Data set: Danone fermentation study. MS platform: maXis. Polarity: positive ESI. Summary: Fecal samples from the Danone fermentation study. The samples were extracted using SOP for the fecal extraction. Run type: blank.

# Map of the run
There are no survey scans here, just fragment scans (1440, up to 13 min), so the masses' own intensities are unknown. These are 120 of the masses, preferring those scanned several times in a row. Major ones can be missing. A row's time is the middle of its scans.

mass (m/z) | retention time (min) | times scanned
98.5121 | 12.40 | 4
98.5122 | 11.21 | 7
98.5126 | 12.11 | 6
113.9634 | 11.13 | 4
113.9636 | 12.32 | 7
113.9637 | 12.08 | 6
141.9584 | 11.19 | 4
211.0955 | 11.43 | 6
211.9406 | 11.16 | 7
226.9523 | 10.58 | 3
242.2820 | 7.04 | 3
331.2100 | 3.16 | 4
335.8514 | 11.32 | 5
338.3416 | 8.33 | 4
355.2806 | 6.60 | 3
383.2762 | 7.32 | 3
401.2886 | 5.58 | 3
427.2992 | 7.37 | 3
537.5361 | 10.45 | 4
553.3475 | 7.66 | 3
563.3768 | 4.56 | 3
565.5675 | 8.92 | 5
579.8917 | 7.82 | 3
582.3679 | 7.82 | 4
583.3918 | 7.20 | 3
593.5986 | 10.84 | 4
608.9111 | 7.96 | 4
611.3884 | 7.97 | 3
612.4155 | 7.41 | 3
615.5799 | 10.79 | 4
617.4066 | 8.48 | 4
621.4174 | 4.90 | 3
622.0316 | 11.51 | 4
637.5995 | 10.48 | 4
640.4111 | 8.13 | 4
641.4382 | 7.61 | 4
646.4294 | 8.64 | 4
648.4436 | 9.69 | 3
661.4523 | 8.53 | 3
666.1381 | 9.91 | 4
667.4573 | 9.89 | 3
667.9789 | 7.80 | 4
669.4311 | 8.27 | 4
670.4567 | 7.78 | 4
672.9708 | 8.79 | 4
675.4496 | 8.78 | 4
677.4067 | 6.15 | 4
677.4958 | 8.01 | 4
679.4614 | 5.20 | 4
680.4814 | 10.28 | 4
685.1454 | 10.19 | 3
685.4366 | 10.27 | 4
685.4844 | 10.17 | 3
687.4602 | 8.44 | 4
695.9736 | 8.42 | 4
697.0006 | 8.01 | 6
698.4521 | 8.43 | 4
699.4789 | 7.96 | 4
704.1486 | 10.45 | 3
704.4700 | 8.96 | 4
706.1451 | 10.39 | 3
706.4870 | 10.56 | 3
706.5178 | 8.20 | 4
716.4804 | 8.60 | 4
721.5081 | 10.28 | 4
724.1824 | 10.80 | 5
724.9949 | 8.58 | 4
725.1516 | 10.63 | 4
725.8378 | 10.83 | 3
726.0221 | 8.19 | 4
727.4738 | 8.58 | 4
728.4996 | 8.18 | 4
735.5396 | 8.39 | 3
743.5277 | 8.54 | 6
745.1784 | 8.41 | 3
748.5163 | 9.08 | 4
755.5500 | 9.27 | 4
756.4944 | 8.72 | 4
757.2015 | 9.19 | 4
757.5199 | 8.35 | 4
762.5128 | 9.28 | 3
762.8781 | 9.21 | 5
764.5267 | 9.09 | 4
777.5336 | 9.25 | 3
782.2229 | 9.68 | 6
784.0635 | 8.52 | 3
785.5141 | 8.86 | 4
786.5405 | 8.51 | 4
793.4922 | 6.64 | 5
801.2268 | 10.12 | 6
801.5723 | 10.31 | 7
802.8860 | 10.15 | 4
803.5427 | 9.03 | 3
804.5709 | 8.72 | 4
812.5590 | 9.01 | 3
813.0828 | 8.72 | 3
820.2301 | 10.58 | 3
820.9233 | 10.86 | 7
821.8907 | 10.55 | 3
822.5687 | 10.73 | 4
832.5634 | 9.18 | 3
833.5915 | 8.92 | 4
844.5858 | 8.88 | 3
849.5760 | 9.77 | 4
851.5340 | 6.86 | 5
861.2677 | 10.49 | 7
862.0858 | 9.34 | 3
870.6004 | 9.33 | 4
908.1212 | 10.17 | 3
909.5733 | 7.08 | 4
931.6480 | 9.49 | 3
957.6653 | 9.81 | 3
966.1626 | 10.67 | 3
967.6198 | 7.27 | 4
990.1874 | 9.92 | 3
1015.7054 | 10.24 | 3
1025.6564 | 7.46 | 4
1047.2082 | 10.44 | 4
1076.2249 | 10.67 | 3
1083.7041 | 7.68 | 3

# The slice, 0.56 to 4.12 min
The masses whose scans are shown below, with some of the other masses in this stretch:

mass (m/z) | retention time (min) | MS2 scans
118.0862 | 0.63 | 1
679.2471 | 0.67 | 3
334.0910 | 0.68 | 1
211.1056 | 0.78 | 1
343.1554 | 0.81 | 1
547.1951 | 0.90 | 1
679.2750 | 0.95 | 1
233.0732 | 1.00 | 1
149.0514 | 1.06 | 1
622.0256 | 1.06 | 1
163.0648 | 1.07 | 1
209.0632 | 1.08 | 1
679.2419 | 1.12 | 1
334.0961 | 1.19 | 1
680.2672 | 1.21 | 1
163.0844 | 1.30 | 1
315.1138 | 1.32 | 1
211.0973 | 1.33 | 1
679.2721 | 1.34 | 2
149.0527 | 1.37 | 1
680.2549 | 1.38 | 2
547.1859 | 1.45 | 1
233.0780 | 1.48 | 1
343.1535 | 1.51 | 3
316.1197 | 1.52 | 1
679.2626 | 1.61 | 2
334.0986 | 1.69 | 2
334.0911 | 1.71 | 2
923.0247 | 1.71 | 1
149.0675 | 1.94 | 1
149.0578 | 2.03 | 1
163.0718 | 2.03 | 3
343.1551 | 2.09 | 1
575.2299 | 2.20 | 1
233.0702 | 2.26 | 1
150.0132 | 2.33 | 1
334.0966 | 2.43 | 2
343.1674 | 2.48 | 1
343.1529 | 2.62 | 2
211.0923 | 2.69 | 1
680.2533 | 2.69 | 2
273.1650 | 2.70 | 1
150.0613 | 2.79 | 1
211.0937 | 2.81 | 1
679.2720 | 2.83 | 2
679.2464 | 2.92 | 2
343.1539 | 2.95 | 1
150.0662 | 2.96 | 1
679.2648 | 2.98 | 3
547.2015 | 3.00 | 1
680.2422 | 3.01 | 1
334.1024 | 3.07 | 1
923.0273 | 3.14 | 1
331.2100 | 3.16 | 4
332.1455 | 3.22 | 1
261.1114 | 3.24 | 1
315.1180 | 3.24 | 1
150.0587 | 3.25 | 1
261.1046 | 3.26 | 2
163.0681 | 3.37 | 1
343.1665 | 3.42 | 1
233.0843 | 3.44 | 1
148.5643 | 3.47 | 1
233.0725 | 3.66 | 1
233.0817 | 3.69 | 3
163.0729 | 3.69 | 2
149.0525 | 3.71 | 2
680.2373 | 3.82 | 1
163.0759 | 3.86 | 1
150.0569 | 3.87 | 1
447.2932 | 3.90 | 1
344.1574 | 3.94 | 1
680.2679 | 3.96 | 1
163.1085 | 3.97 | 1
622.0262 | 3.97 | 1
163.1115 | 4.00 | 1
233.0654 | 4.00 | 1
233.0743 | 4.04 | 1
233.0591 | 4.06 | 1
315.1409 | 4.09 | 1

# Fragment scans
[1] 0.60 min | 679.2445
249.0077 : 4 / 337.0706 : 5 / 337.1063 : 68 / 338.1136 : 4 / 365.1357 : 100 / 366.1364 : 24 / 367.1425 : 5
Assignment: Best ion formula, uncertain: C35H35N8O5S+. A better scan would help confirm this. (p = 0.67).
Chance of each structure for C35H34N8O5S [M+H]+: [C-]#[N+]C(=Cc1cc2c(s1)-c1ccc(N(C)CCOC(=O)NCc3ccc(COc4nc(N)nc5nc[nH]c45)cc3)cc1C2(C)C)C(=O)OC (0.19); COC(=O)C(C#N)=Cc1cc2c(s1)-c1ccc(N(C)CCOC(=O)NCc3ccc(COc4nc(N)nc5nc[nH]c45)cc3)cc1C2(C)C (0.08); something else (0.73)
Peaks: 249.0077 C9H5N4O3S+

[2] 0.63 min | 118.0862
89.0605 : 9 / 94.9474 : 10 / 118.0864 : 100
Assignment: The ion is C5H12NO2+. A better scan would help confirm this.

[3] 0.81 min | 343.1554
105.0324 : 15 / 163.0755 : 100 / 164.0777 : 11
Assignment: Likely Di(propylene glycol) dibenzoate, CC(COCC(C)OC(=O)c1ccccc1)OC(=O)c1ccccc1 or a close isomer (C20H22O5, [M+H]+). A better scan would help confirm this. (p = 0.72).
Chance of each structure for C20H22O5 [M+H]+: Di(propylene glycol) dibenzoate, CC(COCC(C)OC(=O)c1ccccc1)OC(=O)c1ccccc1 (0.40); 2-(2-benzoyloxypropoxy)propyl benzoate, CC(COC(=O)c1ccccc1)OCC(C)OC(=O)c1ccccc1 (0.09); 3-(3-benzoyloxypropoxy)propyl benzoate, O=C(OCCCOCCCOC(=O)c1ccccc1)c1ccccc1 (0.08); 2-(1-benzoyloxypropan-2-yloxy)propyl benzoate, CC(COC(=O)c1ccccc1)OC(C)COC(=O)c1ccccc1 (0.07); something else (0.36)
Peaks: 105.0324 C7H5O+; 163.0755 C10H11O2+

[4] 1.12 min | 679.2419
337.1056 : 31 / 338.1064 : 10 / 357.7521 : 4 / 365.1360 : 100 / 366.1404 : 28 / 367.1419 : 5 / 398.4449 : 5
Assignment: Best ion formula, uncertain: C35H35N8O5S+. A better scan would help confirm this. (p = 0.72).
Chance of each structure for C35H34N8O5S [M+H]+: [C-]#[N+]C(=Cc1cc2c(s1)-c1ccc(N(C)CCOC(=O)NCc3ccc(COc4nc(N)nc5nc[nH]c45)cc3)cc1C2(C)C)C(=O)OC (0.19); COC(=O)C(C#N)=Cc1cc2c(s1)-c1ccc(N(C)CCOC(=O)NCc3ccc(COc4nc(N)nc5nc[nH]c45)cc3)cc1C2(C)C (0.11); something else (0.70)

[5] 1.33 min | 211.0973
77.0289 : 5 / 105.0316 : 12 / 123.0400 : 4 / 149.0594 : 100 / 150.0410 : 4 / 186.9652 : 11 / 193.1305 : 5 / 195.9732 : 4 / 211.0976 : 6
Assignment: Tentatively 2-(2-Hydroxyethoxy)ethyl benzoate, O=C(OCCOCCO)c1ccccc1 (C11H14O4, [M+H]+). (p = 0.65). Class: Benzene and substituted derivatives. A better scan would help confirm this.
Chance of each structure for C11H14O4 [M+H]+: 2-(2-Hydroxyethoxy)ethyl benzoate, O=C(OCCOCCO)c1ccccc1 (0.65); something else (0.35)
Peaks: 149.0594 C9H9O2+ loss of C2H6O2; 211.0976 precursor

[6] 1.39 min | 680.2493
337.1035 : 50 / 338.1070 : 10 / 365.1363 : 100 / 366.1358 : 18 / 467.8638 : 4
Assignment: Best ion formula, uncertain: C35H35N8O5S+. What was isolated is the M+1 isotope of that ion. (p = 0.74)

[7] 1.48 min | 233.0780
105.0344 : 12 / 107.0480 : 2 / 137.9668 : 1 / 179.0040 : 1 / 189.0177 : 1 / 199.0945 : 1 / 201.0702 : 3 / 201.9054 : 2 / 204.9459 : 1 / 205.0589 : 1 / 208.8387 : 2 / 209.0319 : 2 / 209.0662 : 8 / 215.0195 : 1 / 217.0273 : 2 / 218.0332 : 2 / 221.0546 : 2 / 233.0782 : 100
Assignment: The ion is C11H14NaO4+. Another ion of the same compound would help confirm this.

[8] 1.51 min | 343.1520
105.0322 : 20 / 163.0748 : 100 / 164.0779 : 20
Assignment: Tentatively Di(propylene glycol) dibenzoate, CC(COCC(C)OC(=O)c1ccccc1)OC(=O)c1ccccc1 or a related isomer (C20H22O5, [M+H]+). A better scan would help confirm this. (p = 0.56).
Chance of each structure for C20H22O5 [M+H]+: Di(propylene glycol) dibenzoate, CC(COCC(C)OC(=O)c1ccccc1)OC(=O)c1ccccc1 (0.36); 2-(2-benzoyloxypropoxy)propyl benzoate, CC(COC(=O)c1ccccc1)OCC(C)OC(=O)c1ccccc1 (0.06); 3-(3-benzoyloxypropoxy)propyl benzoate, O=C(OCCCOCCCOC(=O)c1ccccc1)c1ccccc1 (0.05); something else (0.53)
Peaks: 163.0748 C10H11O2+

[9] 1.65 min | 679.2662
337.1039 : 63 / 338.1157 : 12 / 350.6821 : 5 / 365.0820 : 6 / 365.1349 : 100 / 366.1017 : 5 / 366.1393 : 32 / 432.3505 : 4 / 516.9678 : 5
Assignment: Formula candidates: C27H43N4O16+, score 0.20.

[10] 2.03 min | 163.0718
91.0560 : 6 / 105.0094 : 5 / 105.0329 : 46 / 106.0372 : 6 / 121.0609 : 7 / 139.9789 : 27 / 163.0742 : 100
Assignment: Best ion formula, uncertain: C8H12NaO2+. A better scan would help confirm this.

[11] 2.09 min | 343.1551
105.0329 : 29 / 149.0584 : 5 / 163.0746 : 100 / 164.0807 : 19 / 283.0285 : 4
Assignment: Tentatively Di(propylene glycol) dibenzoate, CC(COCC(C)OC(=O)c1ccccc1)OC(=O)c1ccccc1 or a related isomer (C20H22O5, [M+H]+). A better scan would help confirm this. (p = 0.64).
Chance of each structure for C20H22O5 [M+H]+: Di(propylene glycol) dibenzoate, CC(COCC(C)OC(=O)c1ccccc1)OC(=O)c1ccccc1 (0.45); 2-(2-benzoyloxypropoxy)propyl benzoate, CC(COC(=O)c1ccccc1)OCC(C)OC(=O)c1ccccc1 (0.06); 3-(3-benzoyloxypropoxy)propyl benzoate, O=C(OCCCOCCCOC(=O)c1ccccc1)c1ccccc1 (0.05); something else (0.44)
Peaks: 105.0329 C7H5O+; 163.0746 C10H11O2+

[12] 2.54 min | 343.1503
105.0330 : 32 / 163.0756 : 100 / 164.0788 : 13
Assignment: Formula candidates: C15H23N2O7+, score 0.21.

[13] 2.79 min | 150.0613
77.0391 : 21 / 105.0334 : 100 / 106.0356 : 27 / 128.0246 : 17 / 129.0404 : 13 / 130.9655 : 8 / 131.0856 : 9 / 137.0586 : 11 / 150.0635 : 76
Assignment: No annotation.

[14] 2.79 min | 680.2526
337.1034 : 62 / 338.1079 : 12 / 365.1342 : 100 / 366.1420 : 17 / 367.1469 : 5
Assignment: Formula candidates: C25H47NO18P+, score 0.24; C30H43NNaO15+, score 0.09.

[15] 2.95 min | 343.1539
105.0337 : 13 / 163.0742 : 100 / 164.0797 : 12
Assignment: Tentatively Di(propylene glycol) dibenzoate, CC(COCC(C)OC(=O)c1ccccc1)OC(=O)c1ccccc1 or a related isomer (C20H22O5, [M+H]+). A better scan would help confirm this. (p = 0.67).
Chance of each structure for C20H22O5 [M+H]+: Di(propylene glycol) dibenzoate, CC(COCC(C)OC(=O)c1ccccc1)OC(=O)c1ccccc1 (0.42); 2-(2-benzoyloxypropoxy)propyl benzoate, CC(COC(=O)c1ccccc1)OCC(C)OC(=O)c1ccccc1 (0.07); 3-(3-benzoyloxypropoxy)propyl benzoate, O=C(OCCCOCCCOC(=O)c1ccccc1)c1ccccc1 (0.06); something else (0.45)
Peaks: 105.0337 C7H5O+; 163.0742 C10H11O2+

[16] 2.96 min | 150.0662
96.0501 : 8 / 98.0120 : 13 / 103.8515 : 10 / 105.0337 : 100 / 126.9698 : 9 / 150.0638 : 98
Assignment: C7H8N3O+; most likely C7H7N3O as [M+H]+. No structure assigned.

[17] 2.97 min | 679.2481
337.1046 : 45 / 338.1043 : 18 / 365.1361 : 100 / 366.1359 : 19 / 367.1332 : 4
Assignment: Best ion formula, uncertain: C35H35N8O5S+. A better scan would help confirm this. (p = 0.70).
Chance of each structure for C35H34N8O5S [M+H]+: [C-]#[N+]C(=Cc1cc2c(s1)-c1ccc(N(C)CCOC(=O)NCc3ccc(COc4nc(N)nc5nc[nH]c45)cc3)cc1C2(C)C)C(=O)OC (0.13); COC(=O)C(C#N)=Cc1cc2c(s1)-c1ccc(N(C)CCOC(=O)NCc3ccc(COc4nc(N)nc5nc[nH]c45)cc3)cc1C2(C)C (0.07); something else (0.80)

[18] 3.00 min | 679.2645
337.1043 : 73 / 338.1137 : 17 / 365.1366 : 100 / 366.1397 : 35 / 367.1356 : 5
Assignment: Formula candidates: C39H39N2O9+, score 0.09.

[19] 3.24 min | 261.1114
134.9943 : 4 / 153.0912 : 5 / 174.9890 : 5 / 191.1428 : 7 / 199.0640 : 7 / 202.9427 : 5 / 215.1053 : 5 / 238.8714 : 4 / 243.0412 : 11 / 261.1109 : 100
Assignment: Best ion formula, uncertain: C15H17O4+. A better scan would help confirm this.

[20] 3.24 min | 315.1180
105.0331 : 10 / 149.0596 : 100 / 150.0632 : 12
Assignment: Formula candidates: C13H19N2O7+, score 0.34.

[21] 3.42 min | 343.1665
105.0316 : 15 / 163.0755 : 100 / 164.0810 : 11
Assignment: C19H23N2O4+; most likely C19H22N2O4 as [M+H]+. No structure assigned. A better scan would help confirm this. (p = 0.75).
Peaks: 163.0755 C10H11O2+

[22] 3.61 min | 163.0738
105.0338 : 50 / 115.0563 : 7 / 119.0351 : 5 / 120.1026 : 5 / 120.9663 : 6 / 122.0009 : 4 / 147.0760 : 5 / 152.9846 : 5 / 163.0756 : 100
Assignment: Unknown.

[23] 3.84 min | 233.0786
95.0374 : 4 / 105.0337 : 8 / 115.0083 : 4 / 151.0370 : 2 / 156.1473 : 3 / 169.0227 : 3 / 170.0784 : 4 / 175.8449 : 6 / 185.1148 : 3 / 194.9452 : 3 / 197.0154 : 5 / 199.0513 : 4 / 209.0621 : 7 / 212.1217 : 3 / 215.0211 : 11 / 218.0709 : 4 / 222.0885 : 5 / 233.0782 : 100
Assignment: The ion is C11H14NaO4+. Another ion of the same compound would help confirm this.

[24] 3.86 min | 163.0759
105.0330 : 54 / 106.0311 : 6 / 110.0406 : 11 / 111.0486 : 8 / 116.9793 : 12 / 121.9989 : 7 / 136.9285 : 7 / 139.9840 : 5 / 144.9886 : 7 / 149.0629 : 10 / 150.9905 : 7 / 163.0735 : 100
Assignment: Formula candidates: C10H11O2+, score 0.20.

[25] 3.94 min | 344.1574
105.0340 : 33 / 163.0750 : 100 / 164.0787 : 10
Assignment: Tentatively Di(propylene glycol) dibenzoate, CC(COCC(C)OC(=O)c1ccccc1)OC(=O)c1ccccc1 (C20H22O5, [M+H]+). (p = 0.57) Class: Benzene and substituted derivatives. What was isolated is the M+1 isotope of that ion.

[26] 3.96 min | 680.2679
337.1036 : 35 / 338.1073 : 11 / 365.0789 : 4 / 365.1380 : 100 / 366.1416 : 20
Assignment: Unknown.

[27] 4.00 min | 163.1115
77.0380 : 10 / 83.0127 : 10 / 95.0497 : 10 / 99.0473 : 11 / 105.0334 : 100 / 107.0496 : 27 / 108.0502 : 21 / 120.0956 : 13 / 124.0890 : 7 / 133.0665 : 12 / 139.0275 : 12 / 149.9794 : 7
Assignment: C11H15O+; most likely C11H14O as [M+H]+. No structure assigned. (p = 0.88).
Chance of each structure for C11H14O [M+H]+: 3-butan-2-yl-3H-cyclopenta[c]furan, CCC(C)C1OC=C2C=CC=C21 (0.13); 3-pentyl-7-oxabicyclo[4.1.0]hepta-1(6),2,4-triene, CCCCCc1ccc2c(c1)O2 (0.03); something else (0.84)
Peaks: 77.0380 C6H5+ loss of C5H10O; 95.0497 C6H7O+ loss of C5H8; 105.0334 C7H5O+ loss of C4H10; 107.0496 C7H7O+ loss of C4H8

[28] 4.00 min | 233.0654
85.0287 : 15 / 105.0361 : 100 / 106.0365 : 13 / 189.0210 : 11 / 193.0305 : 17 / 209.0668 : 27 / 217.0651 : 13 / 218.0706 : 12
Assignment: Formula candidates: C10H17O2S2+, score 0.19. Low-mass fragments fit 85.0287 C4H5O2+.

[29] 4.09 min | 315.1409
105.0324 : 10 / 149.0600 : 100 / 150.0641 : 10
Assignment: No annotation.

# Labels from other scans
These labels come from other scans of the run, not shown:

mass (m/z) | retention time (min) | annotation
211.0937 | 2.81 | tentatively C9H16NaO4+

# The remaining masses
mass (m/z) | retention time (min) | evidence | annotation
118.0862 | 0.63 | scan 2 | probably C5H12NO2+
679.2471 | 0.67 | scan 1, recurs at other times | tentatively C35H35N8O5S+ (perhaps background, or a peak's tail)
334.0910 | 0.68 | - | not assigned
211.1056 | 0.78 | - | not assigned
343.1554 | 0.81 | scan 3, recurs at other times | likely Di(propylene glycol) dibenzoate or an isomer, C20H22O5 [M+H]+, usually a lab contaminant (perhaps background, or a peak's tail)
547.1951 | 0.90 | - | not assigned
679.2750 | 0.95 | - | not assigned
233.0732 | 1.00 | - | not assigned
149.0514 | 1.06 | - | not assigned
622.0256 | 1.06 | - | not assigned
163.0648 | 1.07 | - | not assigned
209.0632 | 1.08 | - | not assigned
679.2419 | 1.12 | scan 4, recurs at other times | tentatively C35H35N8O5S+ (perhaps background, or a peak's tail)
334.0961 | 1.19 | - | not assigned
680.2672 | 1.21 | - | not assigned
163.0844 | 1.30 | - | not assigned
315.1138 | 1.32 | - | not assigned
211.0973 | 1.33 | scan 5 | tentatively 2-(2-Hydroxyethoxy)ethyl benzoate, C11H14O4 [M+H]+, usually a lab contaminant
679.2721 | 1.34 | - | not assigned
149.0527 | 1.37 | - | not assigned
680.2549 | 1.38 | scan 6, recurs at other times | perhaps an isotope peak of C35H35N8O5S+ (perhaps background, or a peak's tail)
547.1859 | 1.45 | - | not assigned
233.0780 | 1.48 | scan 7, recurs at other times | probably C11H14NaO4+ (perhaps background, or a peak's tail)
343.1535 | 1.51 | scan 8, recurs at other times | tentatively Di(propylene glycol) dibenzoate or an isomer, C20H22O5 [M+H]+, usually a lab contaminant (perhaps background, or a peak's tail)
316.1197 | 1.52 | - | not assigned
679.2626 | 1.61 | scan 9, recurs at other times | not assigned (perhaps background, or a peak's tail)
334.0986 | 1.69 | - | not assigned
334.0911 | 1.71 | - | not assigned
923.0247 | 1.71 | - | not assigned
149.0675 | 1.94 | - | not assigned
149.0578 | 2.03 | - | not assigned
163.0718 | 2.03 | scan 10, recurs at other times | tentatively C8H12NaO2+ (perhaps background, or a peak's tail)
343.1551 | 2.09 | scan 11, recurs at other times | tentatively Di(propylene glycol) dibenzoate or an isomer, C20H22O5 [M+H]+, usually a lab contaminant (perhaps background, or a peak's tail)
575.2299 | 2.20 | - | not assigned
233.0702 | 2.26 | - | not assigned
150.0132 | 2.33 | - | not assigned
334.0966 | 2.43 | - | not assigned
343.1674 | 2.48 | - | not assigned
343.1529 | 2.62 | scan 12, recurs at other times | not assigned (perhaps background, or a peak's tail)
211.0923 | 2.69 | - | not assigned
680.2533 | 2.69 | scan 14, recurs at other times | not assigned (perhaps background, or a peak's tail)
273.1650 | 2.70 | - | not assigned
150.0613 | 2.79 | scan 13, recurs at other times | not assigned (perhaps background, or a peak's tail)
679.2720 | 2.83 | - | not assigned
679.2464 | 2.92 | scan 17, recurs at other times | tentatively C35H35N8O5S+ (perhaps background, or a peak's tail)
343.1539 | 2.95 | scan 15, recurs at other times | tentatively Di(propylene glycol) dibenzoate or an isomer, C20H22O5 [M+H]+, usually a lab contaminant (perhaps background, or a peak's tail)
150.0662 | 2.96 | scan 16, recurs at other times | probably C7H7N3O [M+H]+ (perhaps background, or a peak's tail)
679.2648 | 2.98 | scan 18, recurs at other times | not assigned (perhaps background, or a peak's tail)
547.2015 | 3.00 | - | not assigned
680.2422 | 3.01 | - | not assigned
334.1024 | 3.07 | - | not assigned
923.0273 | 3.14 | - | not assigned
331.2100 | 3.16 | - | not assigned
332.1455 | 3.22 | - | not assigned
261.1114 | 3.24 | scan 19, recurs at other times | tentatively C15H17O4+ (perhaps background, or a peak's tail)
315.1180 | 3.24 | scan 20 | not assigned
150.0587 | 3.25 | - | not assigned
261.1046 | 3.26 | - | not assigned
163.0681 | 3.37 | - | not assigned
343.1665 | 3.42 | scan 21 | probably C19H22N2O4 [M+H]+
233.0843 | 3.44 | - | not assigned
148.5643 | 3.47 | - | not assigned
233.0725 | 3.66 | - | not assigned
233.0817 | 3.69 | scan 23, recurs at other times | probably C11H14NaO4+ (perhaps background, or a peak's tail)
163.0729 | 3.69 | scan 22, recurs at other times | not assigned (perhaps background, or a peak's tail)
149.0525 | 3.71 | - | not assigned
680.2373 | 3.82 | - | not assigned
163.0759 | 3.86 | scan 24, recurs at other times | not assigned (perhaps background, or a peak's tail)
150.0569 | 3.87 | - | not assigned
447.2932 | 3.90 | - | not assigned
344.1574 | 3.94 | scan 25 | perhaps an isotope peak of C20H23O5+
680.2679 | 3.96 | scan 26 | not assigned
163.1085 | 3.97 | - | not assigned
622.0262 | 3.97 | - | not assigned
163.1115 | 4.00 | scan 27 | probably C11H14O [M+H]+
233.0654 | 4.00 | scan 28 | not assigned
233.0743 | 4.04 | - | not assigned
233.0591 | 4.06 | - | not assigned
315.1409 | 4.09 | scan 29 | not assigned